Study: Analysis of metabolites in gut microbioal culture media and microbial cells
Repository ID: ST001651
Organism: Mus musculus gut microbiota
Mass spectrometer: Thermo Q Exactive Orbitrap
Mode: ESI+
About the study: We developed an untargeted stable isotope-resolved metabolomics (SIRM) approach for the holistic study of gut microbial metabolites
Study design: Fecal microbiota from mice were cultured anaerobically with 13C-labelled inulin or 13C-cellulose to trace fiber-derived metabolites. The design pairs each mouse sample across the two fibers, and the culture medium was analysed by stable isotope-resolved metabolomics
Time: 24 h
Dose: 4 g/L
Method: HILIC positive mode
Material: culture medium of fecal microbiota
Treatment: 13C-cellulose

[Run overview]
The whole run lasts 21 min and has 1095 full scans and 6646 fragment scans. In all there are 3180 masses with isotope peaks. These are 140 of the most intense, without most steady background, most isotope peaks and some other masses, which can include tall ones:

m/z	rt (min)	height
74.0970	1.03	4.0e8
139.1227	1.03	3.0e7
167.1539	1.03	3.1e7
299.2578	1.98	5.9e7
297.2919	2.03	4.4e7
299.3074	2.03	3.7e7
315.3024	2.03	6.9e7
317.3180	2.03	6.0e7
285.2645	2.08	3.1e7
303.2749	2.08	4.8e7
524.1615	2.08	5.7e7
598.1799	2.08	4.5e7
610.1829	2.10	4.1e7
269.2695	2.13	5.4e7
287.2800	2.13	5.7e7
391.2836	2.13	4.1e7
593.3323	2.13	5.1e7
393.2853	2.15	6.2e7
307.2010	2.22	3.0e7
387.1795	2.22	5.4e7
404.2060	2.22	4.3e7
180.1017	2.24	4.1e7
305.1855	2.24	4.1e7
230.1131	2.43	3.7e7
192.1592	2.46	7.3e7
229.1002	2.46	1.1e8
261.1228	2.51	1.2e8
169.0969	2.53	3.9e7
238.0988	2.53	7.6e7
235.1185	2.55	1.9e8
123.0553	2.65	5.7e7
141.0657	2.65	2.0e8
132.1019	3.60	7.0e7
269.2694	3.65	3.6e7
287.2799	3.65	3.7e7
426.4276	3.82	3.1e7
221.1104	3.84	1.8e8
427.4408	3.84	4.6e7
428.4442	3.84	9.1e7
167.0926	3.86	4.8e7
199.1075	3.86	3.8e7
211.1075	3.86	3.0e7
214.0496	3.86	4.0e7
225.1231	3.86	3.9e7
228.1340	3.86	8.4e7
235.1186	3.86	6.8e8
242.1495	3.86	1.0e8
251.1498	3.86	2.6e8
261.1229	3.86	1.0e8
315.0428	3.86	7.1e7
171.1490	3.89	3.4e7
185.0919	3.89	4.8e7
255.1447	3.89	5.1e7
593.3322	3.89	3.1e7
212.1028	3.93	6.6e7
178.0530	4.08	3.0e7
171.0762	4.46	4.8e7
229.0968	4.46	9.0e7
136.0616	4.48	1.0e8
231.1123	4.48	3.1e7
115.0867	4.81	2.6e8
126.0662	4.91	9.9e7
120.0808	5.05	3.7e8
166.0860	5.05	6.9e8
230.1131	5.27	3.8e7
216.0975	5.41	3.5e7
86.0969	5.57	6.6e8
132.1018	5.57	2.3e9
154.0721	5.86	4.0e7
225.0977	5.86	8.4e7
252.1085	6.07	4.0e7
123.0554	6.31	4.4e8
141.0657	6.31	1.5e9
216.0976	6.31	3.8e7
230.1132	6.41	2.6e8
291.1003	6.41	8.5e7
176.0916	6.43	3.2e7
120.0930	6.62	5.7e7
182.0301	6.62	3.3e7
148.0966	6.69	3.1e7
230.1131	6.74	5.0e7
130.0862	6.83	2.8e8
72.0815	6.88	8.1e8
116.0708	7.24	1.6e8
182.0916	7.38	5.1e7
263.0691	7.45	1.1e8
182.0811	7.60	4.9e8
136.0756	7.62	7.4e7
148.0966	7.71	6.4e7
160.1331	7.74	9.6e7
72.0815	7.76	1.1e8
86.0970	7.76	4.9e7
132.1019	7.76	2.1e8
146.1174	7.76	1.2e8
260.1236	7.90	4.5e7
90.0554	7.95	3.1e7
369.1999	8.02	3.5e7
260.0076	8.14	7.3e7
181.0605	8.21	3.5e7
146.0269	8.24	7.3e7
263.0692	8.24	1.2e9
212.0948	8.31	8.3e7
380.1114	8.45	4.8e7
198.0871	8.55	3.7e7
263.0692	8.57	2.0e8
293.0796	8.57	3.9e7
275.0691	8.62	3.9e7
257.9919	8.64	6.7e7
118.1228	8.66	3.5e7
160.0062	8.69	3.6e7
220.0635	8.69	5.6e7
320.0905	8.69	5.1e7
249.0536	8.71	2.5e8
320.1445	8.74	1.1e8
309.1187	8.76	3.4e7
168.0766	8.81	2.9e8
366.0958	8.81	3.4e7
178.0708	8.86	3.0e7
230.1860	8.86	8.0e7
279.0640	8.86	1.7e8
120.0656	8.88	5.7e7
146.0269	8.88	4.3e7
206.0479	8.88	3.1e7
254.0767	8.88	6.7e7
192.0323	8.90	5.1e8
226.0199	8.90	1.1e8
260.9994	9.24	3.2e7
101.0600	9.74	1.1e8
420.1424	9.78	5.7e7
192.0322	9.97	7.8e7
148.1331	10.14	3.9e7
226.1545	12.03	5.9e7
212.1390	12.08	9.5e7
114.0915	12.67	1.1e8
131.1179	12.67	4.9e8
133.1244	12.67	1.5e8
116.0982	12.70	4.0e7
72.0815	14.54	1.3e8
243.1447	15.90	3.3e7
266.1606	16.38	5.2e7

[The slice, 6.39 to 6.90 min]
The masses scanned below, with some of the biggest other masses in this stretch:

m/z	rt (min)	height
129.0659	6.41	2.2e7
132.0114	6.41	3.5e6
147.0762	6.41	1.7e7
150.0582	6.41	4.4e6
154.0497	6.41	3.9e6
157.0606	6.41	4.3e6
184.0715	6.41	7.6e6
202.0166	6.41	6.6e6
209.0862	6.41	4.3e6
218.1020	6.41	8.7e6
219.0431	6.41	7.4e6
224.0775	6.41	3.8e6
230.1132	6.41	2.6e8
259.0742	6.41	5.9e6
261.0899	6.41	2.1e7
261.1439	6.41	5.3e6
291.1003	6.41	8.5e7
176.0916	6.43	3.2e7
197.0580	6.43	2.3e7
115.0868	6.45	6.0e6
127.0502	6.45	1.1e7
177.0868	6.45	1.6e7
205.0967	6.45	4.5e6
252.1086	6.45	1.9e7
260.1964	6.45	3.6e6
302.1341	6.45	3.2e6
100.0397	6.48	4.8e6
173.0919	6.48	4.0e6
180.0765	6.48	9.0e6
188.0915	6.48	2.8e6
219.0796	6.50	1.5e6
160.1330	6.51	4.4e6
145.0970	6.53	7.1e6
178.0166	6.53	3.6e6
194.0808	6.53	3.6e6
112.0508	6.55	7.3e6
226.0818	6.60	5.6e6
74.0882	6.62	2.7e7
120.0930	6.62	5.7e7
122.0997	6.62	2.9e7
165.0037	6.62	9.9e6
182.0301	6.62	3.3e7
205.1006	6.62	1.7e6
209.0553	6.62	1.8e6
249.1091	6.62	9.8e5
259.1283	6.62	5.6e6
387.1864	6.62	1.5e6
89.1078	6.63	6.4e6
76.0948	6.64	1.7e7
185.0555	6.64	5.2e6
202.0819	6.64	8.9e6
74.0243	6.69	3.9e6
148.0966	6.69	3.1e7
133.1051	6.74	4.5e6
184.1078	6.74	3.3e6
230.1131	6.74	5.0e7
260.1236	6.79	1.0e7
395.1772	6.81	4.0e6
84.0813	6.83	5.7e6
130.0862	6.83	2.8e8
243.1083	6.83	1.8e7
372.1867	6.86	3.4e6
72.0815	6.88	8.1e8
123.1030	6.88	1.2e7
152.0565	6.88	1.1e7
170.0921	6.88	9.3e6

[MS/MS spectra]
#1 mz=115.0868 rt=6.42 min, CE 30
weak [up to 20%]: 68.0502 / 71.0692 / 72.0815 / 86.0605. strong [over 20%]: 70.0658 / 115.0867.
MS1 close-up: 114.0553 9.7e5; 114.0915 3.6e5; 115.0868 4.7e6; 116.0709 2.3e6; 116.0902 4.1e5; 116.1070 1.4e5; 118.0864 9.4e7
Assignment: C5H11N2O+; most likely C5H10N2O as [M+H]+. No structure assigned. (p = 0.91).
Annotated peaks: 68.0502 C4H6N+ (CH5NO lost); 70.0658 C4H8N+ (CH3NO lost); 115.0867 C5H11N2O+ (precursor)
Possible structures (probability): 0.12 3-aminopiperidin-2-one, NC1CCCNC1=O as [M+H]+; 0.12 Ornithine, NCCCC(N)C(=O)O as [M+H-H2O]+; 0.11 prolinamide, NC(=O)C1CCCN1 as [M+H]+; 0.65 other

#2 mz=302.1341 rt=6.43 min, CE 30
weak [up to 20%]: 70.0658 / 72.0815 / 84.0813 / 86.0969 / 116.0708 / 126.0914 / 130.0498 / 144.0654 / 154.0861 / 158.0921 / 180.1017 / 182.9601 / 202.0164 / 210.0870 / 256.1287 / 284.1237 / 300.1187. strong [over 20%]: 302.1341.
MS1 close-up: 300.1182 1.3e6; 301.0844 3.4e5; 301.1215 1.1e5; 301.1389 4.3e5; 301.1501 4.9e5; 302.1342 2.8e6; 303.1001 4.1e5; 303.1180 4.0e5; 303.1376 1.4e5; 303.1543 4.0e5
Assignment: C12H20N3O6+; most likely C12H19N3O6 as [M+H]+. No structure assigned. (p = 0.70).
Annotated peaks: 70.0658 C4H8N+; 72.0815 C4H10N+; 84.0813 C5H10N+; 86.0969 C5H12N+; 116.0708 C5H10NO2+; 126.0914 C7H12NO+; 130.0498 C5H8NO3+; 144.0654 C6H10NO3+; 154.0861 C8H12NO2+; 158.0921 C6H12N3O2+; 180.1017 C10H14NO2+; 210.0870 C9H12N3O3+ (C3H8O3 lost); 256.1287 C11H18N3O4+ (CH2O2 lost); 284.1237 C12H18N3O5+ (H2O lost); 302.1341 C12H20N3O6+ (precursor)
Possible structures for C12H19N3O6 [M+H]+ (probability): 0.23 Glypromate, NCC(=O)N1CCCC1C(=O)NC(CCC(=O)O)C(=O)O; 0.77 other

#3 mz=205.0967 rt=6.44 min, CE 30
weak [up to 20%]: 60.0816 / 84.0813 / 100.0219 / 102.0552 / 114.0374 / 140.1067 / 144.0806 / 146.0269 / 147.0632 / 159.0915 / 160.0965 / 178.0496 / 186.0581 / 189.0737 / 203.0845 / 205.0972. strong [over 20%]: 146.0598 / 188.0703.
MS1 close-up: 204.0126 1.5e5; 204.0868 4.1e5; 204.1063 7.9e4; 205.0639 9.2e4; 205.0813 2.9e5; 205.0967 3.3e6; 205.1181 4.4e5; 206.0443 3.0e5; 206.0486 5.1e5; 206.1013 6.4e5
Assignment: [M+H]+ of C11H12N2O2, probably Tryptophan, NC(Cc1c[nH]c2ccccc12)C(=O)O. (p = 0.79).
Annotated peaks: 84.0813 C5H10N+; 102.0552 C4H8NO2+; 144.0806 C10H10N+ (CH3NO2 lost); 146.0598 C9H8NO+ (C2H5NO lost); 159.0915 C10H11N2+ tryptophan immonium; 188.0703 C11H10NO2+ (NH3 lost); 205.0972 C11H13N2O2+ (precursor)
Possible structures for C11H12N2O2 [M+H]+ (probability): 0.79 Tryptophan, NC(Cc1c[nH]c2ccccc12)C(=O)O; 0.21 other

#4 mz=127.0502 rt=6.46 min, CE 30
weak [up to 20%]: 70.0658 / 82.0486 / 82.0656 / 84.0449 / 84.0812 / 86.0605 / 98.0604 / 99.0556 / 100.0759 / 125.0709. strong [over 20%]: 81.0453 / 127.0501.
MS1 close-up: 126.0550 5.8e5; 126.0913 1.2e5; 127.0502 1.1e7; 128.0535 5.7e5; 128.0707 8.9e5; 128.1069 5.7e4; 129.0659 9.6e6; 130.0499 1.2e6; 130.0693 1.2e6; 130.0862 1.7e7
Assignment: Tentatively 4-imidazoleacetic acid, O=C(O)Cc1cnc[nH]1 (C5H6N2O2, [M+H]+). (p = 0.51).
Annotated peaks: 81.0453 C4H5N2+ (CH2O2 lost); 127.0501 C5H7N2O2+ (precursor)
Possible structures for C5H6N2O2 [M+H]+ (probability): 0.51 4-imidazoleacetic acid, O=C(O)Cc1cnc[nH]1; 0.49 other

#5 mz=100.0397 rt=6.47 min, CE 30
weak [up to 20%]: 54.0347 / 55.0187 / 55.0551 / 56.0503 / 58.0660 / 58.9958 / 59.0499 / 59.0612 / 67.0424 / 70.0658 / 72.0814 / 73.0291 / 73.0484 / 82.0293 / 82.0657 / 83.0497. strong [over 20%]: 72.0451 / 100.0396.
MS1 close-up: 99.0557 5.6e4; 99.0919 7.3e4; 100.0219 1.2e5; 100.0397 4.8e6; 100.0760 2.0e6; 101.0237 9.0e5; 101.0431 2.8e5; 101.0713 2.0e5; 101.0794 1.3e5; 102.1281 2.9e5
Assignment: C4H6NO2+; most likely C4H5NO2 as [M+H]+. No structure assigned. (p = 0.96).
Annotated peaks: 55.0187 C3H3O+ (CH3NO lost); 56.0503 C3H6N+ (CO2 lost); 72.0451 C3H6NO+ (CO lost); 73.0291 C3H5O2+ (HCN lost); 82.0293 C4H4NO+ (H2O lost); 100.0396 C4H6NO2+ (precursor)
Possible structures for C4H5NO2 [M+H]+ (probability): 0.34 Succinimide, O=C1CCC(=O)N1; 0.12 5-iminooxolan-2-one, N=C1CCC(=O)O1; 0.54 other

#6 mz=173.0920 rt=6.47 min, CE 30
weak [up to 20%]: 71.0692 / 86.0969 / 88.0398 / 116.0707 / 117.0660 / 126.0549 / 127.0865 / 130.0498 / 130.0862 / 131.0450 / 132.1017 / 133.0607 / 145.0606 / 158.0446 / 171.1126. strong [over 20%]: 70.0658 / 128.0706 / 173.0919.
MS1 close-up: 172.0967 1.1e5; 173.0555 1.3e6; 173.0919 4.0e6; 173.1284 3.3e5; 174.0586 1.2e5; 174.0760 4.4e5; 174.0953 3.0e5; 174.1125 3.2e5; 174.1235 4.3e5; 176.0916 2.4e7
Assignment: C7H13N2O3+; most likely C7H12N2O3 as [M+H]+. No structure assigned. (p = 0.75).
Annotated peaks: 70.0658 C4H8N+; 86.0969 C5H12N+ (C2HNO3 lost); 88.0398 C3H6NO2+ (C4H7NO lost); 116.0707 C5H10NO2+ (C2H3NO lost); 117.0660 C4H9N2O2+ (C3H4O lost); 126.0549 C6H8NO2+ (CH5NO lost); 127.0865 C6H11N2O+ (CH2O2 lost); 128.0706 C6H10NO2+ (CH3NO lost); 130.0862 C6H12NO2+ (HNCO lost); 131.0450 C4H7N2O3+ (C3H6 lost); 145.0606 C5H9N2O3+ (C2H4 lost); 173.0919 C7H13N2O3+ (precursor)

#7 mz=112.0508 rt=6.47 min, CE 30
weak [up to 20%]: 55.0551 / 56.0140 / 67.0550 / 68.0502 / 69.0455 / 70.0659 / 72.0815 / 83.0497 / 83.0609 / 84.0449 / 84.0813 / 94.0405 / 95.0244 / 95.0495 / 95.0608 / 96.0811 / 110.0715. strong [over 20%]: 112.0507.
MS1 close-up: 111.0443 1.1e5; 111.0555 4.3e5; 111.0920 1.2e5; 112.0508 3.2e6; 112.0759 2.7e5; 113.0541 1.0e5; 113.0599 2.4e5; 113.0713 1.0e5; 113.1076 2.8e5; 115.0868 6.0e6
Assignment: C4H6N3O+; most likely C4H5N3O as [M+H]+. No structure assigned.

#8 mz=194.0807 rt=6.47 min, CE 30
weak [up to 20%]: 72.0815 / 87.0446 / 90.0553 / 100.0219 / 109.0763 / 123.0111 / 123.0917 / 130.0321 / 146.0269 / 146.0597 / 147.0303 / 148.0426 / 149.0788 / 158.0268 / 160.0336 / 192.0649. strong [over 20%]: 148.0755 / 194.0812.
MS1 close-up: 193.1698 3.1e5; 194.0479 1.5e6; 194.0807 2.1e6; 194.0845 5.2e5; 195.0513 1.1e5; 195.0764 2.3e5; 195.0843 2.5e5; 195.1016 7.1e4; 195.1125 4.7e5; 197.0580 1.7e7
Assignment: C10H12NO3+; most likely C10H11NO3 as [M+H]+. No structure assigned. (p = 0.94).
Annotated peaks: 87.0446 C4H7O2+; 148.0755 C9H10NO+ (CH2O2 lost); 194.0812 C10H12NO3+ (precursor)

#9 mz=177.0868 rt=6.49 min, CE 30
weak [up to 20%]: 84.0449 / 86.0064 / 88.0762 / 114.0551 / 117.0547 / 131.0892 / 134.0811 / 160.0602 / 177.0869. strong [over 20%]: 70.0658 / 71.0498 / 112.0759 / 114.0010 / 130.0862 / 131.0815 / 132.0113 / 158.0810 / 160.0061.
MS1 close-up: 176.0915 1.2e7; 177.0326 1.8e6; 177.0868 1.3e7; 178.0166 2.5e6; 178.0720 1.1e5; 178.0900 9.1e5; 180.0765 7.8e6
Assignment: C6H13N2O4+; most likely C6H12N2O4 as [M+H]+. No structure assigned.

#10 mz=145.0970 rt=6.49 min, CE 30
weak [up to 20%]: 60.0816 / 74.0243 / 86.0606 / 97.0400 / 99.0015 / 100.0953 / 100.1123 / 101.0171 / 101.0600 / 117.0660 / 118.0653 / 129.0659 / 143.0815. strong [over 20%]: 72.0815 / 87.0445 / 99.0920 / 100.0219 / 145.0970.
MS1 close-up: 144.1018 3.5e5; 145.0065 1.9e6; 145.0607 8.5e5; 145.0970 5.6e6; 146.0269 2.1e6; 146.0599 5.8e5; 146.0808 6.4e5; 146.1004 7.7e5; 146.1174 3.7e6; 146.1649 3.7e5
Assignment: C6H13N2O2+; most likely C6H12N2O2 as [M+H]+. No structure assigned. (p = 0.94).
Annotated peaks: 60.0816 C3H10N+ (C3H3NO2 lost); 72.0815 C4H10N+ (C2H3NO2 lost); 74.0243 C2H4NO2+ (C4H9N lost); 86.0606 C4H8NO+ (C2H5NO lost); 87.0445 C4H7O2+ (C2H6N2 lost); 97.0400 C4H5N2O+; 99.0920 C5H11N2+ (CH2O2 lost); 145.0970 C6H13N2O2+ (precursor)

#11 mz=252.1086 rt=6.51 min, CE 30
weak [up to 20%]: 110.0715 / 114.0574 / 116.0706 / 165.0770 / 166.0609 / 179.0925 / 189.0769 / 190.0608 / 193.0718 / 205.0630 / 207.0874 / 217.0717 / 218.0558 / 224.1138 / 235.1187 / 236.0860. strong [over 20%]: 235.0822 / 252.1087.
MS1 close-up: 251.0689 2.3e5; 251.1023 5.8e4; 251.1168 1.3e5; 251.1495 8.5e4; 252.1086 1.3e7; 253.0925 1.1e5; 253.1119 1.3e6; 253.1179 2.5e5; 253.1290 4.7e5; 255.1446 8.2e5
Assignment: C10H14N5O3+; most likely C10H13N5O3 as [M+H]+. No structure assigned. (p = 0.83). Class: Carboxylic acids and derivatives.
Annotated peaks: 110.0715 C5H8N3+; 189.0769 C9H9N4O+ (CH5NO2 lost); 190.0608 C9H8N3O2+ (CH6N2O lost); 193.0718 C8H9N4O2+ (C2H5NO lost); 207.0874 C9H11N4O2+ (CH3NO lost); 217.0717 C10H9N4O2+ (H2O + NH3 lost); 224.1138 C9H14N5O2+ (CO lost); 235.0822 C10H11N4O3+ (NH3 lost)
Possible structures (probability): 0.20 NC(=O)CC1NC(=O)C(Cc2cnc[nH]2)NC1=O as [M+H]+ (in silico); 0.04 Asparaginyl-Histidine, NC(=O)CC(N)C(=O)NC(Cc1c[nH]cn1)C(=O)O as [M+H-H2O]+; 0.76 other

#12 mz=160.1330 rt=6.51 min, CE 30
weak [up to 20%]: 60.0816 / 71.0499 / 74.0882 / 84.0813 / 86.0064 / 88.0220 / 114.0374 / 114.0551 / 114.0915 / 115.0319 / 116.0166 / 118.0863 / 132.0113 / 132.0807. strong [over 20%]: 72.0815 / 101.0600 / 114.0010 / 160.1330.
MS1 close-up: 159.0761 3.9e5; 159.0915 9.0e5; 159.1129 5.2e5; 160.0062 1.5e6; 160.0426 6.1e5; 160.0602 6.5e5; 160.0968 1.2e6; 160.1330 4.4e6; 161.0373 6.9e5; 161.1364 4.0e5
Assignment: The ion is C8H18NO2+. (p = 1.00).
Annotated peaks: 60.0816 C3H10N+; 71.0499 C4H7O+ (C4H11NO lost); 72.0815 C4H10N+ (C4H8O2 lost); 84.0813 C5H10N+ (C3H8O2 lost); 101.0600 C5H9O2+ (C3H9N lost); 114.0915 C6H12NO+ (C2H6O lost); 118.0863 C5H12NO2+ (C3H6 lost); 160.1330 C8H18NO2+ (precursor)

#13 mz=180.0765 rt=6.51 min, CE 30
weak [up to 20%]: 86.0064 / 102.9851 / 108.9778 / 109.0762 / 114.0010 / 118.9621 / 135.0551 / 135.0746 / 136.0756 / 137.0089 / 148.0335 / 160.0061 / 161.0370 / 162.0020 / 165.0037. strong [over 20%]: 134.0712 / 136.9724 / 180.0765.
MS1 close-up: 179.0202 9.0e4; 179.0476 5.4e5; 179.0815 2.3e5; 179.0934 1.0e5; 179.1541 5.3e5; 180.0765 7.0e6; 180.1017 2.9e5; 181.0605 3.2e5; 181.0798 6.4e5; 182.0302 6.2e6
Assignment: The ion is C8H10N3O2+.

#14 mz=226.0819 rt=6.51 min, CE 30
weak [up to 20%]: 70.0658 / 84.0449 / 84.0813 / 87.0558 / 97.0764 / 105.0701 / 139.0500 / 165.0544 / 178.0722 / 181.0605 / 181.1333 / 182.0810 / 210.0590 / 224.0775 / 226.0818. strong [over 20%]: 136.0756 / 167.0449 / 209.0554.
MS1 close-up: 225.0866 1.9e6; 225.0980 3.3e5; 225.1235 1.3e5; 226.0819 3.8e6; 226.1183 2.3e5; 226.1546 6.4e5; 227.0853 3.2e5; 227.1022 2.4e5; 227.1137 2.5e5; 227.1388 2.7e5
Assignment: The ion is C9H12N3O4+. (p = 0.99).
Annotated peaks: 84.0449 C4H6NO+; 84.0813 C5H10N+; 87.0558 C3H7N2O+; 97.0764 C5H9N2+; 105.0701 C8H9+; 136.0756 C8H10NO+ (CH2N2O3 lost); 139.0500 C6H7N2O2+ (C3H5NO2 lost); 167.0449 C7H7N2O3+ (C2H5NO lost); 181.0605 C8H9N2O3+ (CH3NO lost); 209.0554 C9H9N2O4+ (NH3 lost); 226.0818 C9H12N3O4+ (precursor)

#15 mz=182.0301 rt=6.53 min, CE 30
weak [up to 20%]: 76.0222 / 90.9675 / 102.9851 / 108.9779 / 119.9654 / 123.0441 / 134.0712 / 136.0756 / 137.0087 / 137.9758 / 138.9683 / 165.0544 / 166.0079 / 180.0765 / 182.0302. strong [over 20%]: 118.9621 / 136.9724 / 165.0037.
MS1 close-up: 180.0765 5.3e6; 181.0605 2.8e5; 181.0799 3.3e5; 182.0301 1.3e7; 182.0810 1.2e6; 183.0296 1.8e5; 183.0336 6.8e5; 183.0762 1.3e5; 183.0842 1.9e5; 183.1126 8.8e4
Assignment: The ion is C5H12NO2S2+. (p = 0.99).
Annotated peaks: 90.9675 C2H3S2+ (C3H9NO2 lost); 102.9851 C3H3O2S+; 118.9621 C3H3OS2+; 136.9724 C3H5O2S2+ (C2H7N lost); 165.0037 C5H9O2S2+ (NH3 lost); 182.0302 C5H12NO2S2+ (precursor)

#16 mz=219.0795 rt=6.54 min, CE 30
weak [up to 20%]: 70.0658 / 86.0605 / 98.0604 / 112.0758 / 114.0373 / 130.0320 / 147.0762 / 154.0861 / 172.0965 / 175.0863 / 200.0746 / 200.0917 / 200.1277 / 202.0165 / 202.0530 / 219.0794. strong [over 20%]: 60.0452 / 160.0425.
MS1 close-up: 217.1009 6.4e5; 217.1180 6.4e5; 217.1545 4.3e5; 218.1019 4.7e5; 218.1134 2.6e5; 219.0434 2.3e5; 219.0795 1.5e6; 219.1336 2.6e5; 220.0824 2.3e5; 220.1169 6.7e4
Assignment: Ranked ion formulas (unconfirmed): C8H15N2O3S+ 0.84. If right, neutral C8H14N2O3S, [M+H]+. Under C8H15N2O3S+: assigned ions: 202.0530 C8H12NO3S+, 172.0965 C8H14NO3+, 160.0425 C6H10NO2S+, 154.0861 C8H12NO2+, 147.0762 C5H11N2O3+, 130.0320 C5H8NOS+, 114.0373 C5H8NS+, 112.0758 C6H10NO+, 98.0604 C5H8NO+, 86.0605 C4H8NO+, 70.0658 C4H8N+, 60.0452 C2H6NO+. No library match.

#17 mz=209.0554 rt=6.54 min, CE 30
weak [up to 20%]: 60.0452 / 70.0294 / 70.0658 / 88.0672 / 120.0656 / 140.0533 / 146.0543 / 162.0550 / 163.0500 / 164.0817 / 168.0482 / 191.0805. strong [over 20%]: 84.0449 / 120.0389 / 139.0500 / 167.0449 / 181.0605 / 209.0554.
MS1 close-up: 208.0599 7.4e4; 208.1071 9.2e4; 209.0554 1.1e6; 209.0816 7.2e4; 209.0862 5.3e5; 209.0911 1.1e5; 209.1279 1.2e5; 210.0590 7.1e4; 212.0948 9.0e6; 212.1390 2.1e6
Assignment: Appears at about the same time as scan 14, whose fragments include this mass, so it may be a piece broken off in the ion source. Without that clue: The ion is C9H9N2O4+. (p = 0.97).
Annotated peaks: 70.0294 C3H4NO+; 84.0449 C4H6NO+; 139.0500 C6H7N2O2+ (C3H2O2 lost); 163.0500 C8H7N2O2+ (CH2O2 lost); 167.0449 C7H7N2O3+ (C2H2O lost); 181.0605 C8H9N2O3+ (CO lost); 209.0554 C9H9N2O4+ (precursor)

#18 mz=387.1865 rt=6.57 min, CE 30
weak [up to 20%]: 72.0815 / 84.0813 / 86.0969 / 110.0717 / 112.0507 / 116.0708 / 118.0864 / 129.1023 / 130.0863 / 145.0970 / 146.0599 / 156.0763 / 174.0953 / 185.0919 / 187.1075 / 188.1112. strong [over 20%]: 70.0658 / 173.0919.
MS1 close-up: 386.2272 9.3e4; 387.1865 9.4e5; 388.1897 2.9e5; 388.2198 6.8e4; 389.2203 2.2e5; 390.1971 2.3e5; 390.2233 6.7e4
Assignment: C16H27N4O7+; most likely C16H26N4O7 as [M+H]+. No structure assigned. (p = 0.93).
Annotated peaks: 70.0658 C4H8N+; 72.0815 C4H10N+; 84.0813 C5H10N+; 112.0507 C4H6N3O+; 116.0708 C5H10NO2+; 118.0864 C5H12NO2+; 145.0970 C6H13N2O2+; 173.0919 C7H13N2O3+; 187.1075 C8H15N2O3+
Possible structures for C16H26N4O7 [M+H]+ (probability): 0.12 CC(C)C(N)C(=O)NC(CC(=O)O)C(=O)NCC(=O)N1CCCC1C(=O)O (in silico); 0.88 other

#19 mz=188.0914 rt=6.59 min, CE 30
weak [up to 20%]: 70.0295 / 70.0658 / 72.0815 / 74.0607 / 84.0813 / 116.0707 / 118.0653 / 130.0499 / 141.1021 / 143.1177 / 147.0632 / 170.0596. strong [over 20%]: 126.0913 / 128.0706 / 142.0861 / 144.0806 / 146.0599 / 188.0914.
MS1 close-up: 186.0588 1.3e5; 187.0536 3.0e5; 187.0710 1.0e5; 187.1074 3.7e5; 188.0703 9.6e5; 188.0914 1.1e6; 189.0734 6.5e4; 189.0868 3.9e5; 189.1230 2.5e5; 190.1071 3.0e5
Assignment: C8H14NO4+; most likely C8H13NO4 as [M+H]+. No structure assigned. (p = 0.93).
Annotated peaks: 70.0295 C3H4NO+; 70.0658 C4H8N+; 72.0815 C4H10N+; 74.0607 C3H8NO+; 84.0813 C5H10N+; 116.0707 C5H10NO2+ (C3H4O2 lost); 126.0913 C7H12NO+ (CH2O3 lost); 128.0706 C6H10NO2+ (C2H4O2 lost); 130.0499 C5H8NO3+ (C3H6O lost); 142.0861 C7H12NO2+ (CH2O2 lost); 188.0914 C8H14NO4+ (precursor)

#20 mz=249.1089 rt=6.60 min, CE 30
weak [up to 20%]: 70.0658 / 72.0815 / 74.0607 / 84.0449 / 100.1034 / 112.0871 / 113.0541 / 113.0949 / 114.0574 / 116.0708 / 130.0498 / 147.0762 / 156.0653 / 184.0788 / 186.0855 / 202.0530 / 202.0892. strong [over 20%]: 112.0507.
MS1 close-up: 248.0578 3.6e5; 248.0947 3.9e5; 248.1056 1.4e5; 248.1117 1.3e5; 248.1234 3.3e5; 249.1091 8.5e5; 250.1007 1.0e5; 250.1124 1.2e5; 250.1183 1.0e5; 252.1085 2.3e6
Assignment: By mass alone: 147.0762 C5H11N2O3+, 74.0607 C3H8NO+, 70.0658 C4H8N+. Ranked ion formulas (unconfirmed): C10H13N6O2+ 0.13. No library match.

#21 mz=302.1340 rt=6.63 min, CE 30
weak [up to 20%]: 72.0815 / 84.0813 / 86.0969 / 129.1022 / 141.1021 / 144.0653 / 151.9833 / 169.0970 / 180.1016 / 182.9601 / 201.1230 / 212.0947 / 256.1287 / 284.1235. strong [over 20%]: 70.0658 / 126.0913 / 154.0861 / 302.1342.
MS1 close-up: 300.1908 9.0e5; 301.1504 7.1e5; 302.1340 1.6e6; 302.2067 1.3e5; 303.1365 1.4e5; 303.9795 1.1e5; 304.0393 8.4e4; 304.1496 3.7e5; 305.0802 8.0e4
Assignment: Formula C12H19N3O6 ([M+H]+), rings plus double bonds: 5. No structure assigned.
Annotated peaks: 70.0658 C4H8N+; 72.0815 C4H10N+; 84.0813 C5H10N+; 86.0969 C5H12N+; 126.0913 C7H12NO+; 129.1022 C6H13N2O+; 141.1021 C7H13N2O+; 144.0653 C6H10NO3+; 154.0861 C8H12NO2+; 169.0970 C8H13N2O2+; 180.1016 C10H14NO2+; 201.1230 C9H17N2O3+; 256.1287 C11H18N3O4+ (CH2O2 lost); 284.1235 C12H18N3O5+ (H2O lost); 302.1342 C12H20N3O6+ (precursor)

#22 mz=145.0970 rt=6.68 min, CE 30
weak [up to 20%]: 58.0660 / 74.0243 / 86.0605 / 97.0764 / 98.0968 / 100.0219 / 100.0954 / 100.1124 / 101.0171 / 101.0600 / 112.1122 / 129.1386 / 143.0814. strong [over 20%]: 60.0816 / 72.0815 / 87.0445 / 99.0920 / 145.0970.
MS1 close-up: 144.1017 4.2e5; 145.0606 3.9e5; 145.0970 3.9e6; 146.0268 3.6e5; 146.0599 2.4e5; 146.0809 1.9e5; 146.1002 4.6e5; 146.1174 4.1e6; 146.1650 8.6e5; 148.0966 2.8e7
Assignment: C6H13N2O2+; most likely C6H12N2O2 as [M+H]+. No structure assigned. (p = 0.94).
Annotated peaks: 60.0816 C3H10N+ (C3H3NO2 lost); 72.0815 C4H10N+ (C2H3NO2 lost); 86.0605 C4H8NO+ (C2H5NO lost); 87.0445 C4H7O2+ (C2H6N2 lost); 97.0764 C5H9N2+ (CH4O2 lost); 99.0920 C5H11N2+ (CH2O2 lost); 101.0600 C5H9O2+ (CH4N2 lost); 145.0970 C6H13N2O2+ (precursor)

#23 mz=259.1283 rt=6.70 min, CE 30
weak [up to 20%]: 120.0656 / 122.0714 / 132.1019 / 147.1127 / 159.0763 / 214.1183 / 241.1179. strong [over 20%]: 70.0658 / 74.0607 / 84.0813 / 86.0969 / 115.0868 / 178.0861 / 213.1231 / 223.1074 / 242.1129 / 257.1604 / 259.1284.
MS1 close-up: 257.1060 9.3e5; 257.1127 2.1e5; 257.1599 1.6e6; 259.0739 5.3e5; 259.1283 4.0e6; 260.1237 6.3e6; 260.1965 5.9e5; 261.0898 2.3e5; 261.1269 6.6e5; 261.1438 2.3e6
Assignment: C11H19N2O5+; most likely C11H18N2O5 as [M+H]+. No structure assigned. (p = 0.94). Class: Carboxylic acids and derivatives.
Annotated peaks: 70.0658 C4H8N+; 74.0607 C3H8NO+; 84.0813 C5H10N+; 86.0969 C5H12N+; 115.0868 C5H11N2O+; 120.0656 C4H10NO3+; 132.1019 C6H14NO2+; 147.1127 C6H15N2O2+; 159.0763 C6H11N2O3+; 178.0861 C10H12NO2+; 213.1231 C10H17N2O3+ (CH2O2 lost); 223.1074 C11H15N2O3+ (2 H2O lost); 241.1179 C11H17N2O4+ (H2O lost); 259.1284 C11H19N2O5+ (precursor)

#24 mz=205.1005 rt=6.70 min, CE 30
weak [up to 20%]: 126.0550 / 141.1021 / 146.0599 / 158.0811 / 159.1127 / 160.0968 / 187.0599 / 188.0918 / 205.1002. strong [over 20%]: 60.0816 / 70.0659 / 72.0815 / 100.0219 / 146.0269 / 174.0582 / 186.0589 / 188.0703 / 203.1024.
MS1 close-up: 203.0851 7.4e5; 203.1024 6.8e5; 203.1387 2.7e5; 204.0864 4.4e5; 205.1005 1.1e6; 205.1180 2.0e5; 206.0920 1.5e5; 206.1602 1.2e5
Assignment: Precursor loses CH5N to 174.0582, C3H9N to 146.0269. Ranked ion formulas (unconfirmed): C8H17N2O2S+ 0.75. If right, neutral C8H16N2O2S, [M+H]+. Under C8H17N2O2S+: fragments: 174.0582 C7H12NO2S+, 159.1127 C7H15N2O2+, 146.0269 C5H8NO2S+, 141.1021 C7H13N2O+, 126.0550 C6H8NO2+, 100.0219 C4H6NS+, 72.0815 C4H10N+, 70.0659 C4H8N+, 60.0816 C3H10N+. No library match.

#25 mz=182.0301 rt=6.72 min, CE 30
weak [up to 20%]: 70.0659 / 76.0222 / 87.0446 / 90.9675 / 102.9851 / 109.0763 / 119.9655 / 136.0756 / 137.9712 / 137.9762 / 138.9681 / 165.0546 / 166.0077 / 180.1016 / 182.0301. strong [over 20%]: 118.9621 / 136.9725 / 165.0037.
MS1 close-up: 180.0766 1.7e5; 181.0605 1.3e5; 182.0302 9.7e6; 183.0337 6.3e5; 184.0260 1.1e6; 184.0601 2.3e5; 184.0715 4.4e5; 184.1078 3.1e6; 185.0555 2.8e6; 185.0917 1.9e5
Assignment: The ion is C5H12NO2S2+. (p = 0.99).
Annotated peaks: 90.9675 C2H3S2+ (C3H9NO2 lost); 102.9851 C3H3O2S+; 118.9621 C3H3OS2+; 136.9725 C3H5O2S2+ (C2H7N lost); 165.0037 C5H9O2S2+ (NH3 lost); 182.0301 C5H12NO2S2+ (precursor)

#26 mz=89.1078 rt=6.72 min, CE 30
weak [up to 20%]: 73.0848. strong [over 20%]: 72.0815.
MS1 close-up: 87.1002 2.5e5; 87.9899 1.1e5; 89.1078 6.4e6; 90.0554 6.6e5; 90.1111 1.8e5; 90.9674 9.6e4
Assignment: The ion is C4H13N2+. (p = 1.00). Class: Organonitrogen compounds. Possibly formed in the source.
Annotated peaks: 72.0815 C4H10N+ (NH3 lost)

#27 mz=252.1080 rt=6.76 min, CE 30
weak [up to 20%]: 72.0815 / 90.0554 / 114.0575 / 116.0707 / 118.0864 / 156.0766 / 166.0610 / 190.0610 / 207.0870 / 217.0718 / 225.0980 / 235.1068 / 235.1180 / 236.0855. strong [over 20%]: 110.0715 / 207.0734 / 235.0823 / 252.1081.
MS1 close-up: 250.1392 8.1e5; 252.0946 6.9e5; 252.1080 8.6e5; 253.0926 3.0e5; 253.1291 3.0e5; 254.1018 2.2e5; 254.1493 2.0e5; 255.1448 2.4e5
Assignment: Ion formula probably C10H14N5O3+. (p = 0.52).
Annotated peaks: 72.0815 C4H10N+; 90.0554 C3H8NO2+; 110.0715 C5H8N3+; 116.0707 C5H10NO2+; 156.0766 C6H10N3O2+ (C4H4N2O lost); 166.0610 C7H8N3O2+ (C3H6N2O lost); 190.0610 C9H8N3O2+ (CH6N2O lost); 207.0870 C9H11N4O2+ (CH3NO lost); 217.0718 C10H9N4O2+ (H2O + NH3 lost); 225.0980 C9H13N4O3+ (HCN lost); 235.0823 C10H11N4O3+ (NH3 lost); 235.1068 C10H13N5O2+•; 252.1081 C10H14N5O3+ (precursor)
Possible structures for C10H15N5O4 [M+H-H2O]+ (probability): 0.07 Asparaginyl-Histidine, NC(=O)CC(N)C(=O)NC(Cc1c[nH]cn1)C(=O)O; 0.05 NNC(=O)CCC(=O)NC(Cc1cnc[nH]1)C(=O)O (in silico); 0.88 other

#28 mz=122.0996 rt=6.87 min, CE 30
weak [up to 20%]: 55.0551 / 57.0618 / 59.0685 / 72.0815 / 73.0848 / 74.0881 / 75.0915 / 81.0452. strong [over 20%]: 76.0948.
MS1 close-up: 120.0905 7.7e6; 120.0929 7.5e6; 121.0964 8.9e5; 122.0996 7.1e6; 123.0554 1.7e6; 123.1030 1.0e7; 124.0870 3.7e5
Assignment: Precursor loses CH2O2 to 76.0948. No formula scored well. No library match.

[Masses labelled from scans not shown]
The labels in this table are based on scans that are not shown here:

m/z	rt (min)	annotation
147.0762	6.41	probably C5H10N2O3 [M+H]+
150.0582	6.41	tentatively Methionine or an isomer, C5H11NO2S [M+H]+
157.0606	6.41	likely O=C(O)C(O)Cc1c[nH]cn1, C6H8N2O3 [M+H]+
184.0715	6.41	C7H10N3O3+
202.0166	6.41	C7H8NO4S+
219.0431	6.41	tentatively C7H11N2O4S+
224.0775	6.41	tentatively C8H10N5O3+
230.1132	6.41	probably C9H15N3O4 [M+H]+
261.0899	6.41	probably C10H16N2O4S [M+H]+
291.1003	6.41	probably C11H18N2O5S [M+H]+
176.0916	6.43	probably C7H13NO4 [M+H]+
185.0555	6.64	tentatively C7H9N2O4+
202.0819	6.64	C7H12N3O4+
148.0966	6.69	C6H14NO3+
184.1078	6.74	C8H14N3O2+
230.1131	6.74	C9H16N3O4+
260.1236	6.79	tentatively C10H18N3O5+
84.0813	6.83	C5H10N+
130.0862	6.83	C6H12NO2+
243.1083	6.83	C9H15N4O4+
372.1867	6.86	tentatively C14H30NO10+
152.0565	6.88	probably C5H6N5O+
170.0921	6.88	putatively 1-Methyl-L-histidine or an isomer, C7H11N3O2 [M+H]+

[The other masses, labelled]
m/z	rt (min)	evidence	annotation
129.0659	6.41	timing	probably [M+H-H2O]+ of the molecule that gives 147.0762 (C5H10N2O3)
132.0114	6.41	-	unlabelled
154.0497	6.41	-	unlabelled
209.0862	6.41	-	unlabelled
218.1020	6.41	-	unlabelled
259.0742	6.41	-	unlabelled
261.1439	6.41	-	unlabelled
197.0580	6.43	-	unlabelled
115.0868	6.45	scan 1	probably C5H10N2O [M+H]+
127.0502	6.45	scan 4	tentatively 4-imidazoleacetic acid, C5H6N2O2 [M+H]+
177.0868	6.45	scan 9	probably C6H12N2O4 [M+H]+
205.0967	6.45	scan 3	likely Tryptophan, C11H12N2O2 [M+H]+
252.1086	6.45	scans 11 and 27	probably C10H13N5O3 [M+H]+
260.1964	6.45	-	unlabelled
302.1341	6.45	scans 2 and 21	probably C12H19N3O6 [M+H]+
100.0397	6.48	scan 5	probably C4H5NO2 [M+H]+
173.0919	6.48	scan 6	probably C7H12N2O3 [M+H]+
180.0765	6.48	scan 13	probably C8H10N3O2+
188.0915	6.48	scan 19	probably C8H13NO4 [M+H]+
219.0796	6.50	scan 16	unlabelled
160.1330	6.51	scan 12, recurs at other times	C8H18NO2+ (perhaps background, or a peak's tail)
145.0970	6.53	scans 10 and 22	probably C6H12N2O2 [M+H]+
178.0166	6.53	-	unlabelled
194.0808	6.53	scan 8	probably C10H11NO3 [M+H]+
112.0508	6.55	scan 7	probably C4H5N3O [M+H]+
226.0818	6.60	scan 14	C9H12N3O4+
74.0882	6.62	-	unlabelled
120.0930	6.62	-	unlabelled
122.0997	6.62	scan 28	unlabelled
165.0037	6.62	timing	probably an in-source fragment of the molecule that gives 182.0301 (C5H12NO2S2+)
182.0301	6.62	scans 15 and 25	C5H12NO2S2+
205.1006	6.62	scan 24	unlabelled
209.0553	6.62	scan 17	C9H9N2O4+
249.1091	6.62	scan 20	unlabelled
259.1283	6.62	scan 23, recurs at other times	probably C11H18N2O5 [M+H]+ (perhaps background, or a peak's tail)
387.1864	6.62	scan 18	probably C16H26N4O7 [M+H]+
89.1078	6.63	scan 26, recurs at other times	C4H13N2+ (perhaps background, or a peak's tail)
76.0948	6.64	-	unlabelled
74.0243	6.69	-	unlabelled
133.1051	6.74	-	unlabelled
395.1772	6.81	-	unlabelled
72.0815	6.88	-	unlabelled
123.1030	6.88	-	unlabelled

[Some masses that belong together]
- At 6.41 min, 2 masses probably come from one molecule, C5H10N2O3: 147.0762 [M+H]+ and 129.0659 [M+H-H2O]+.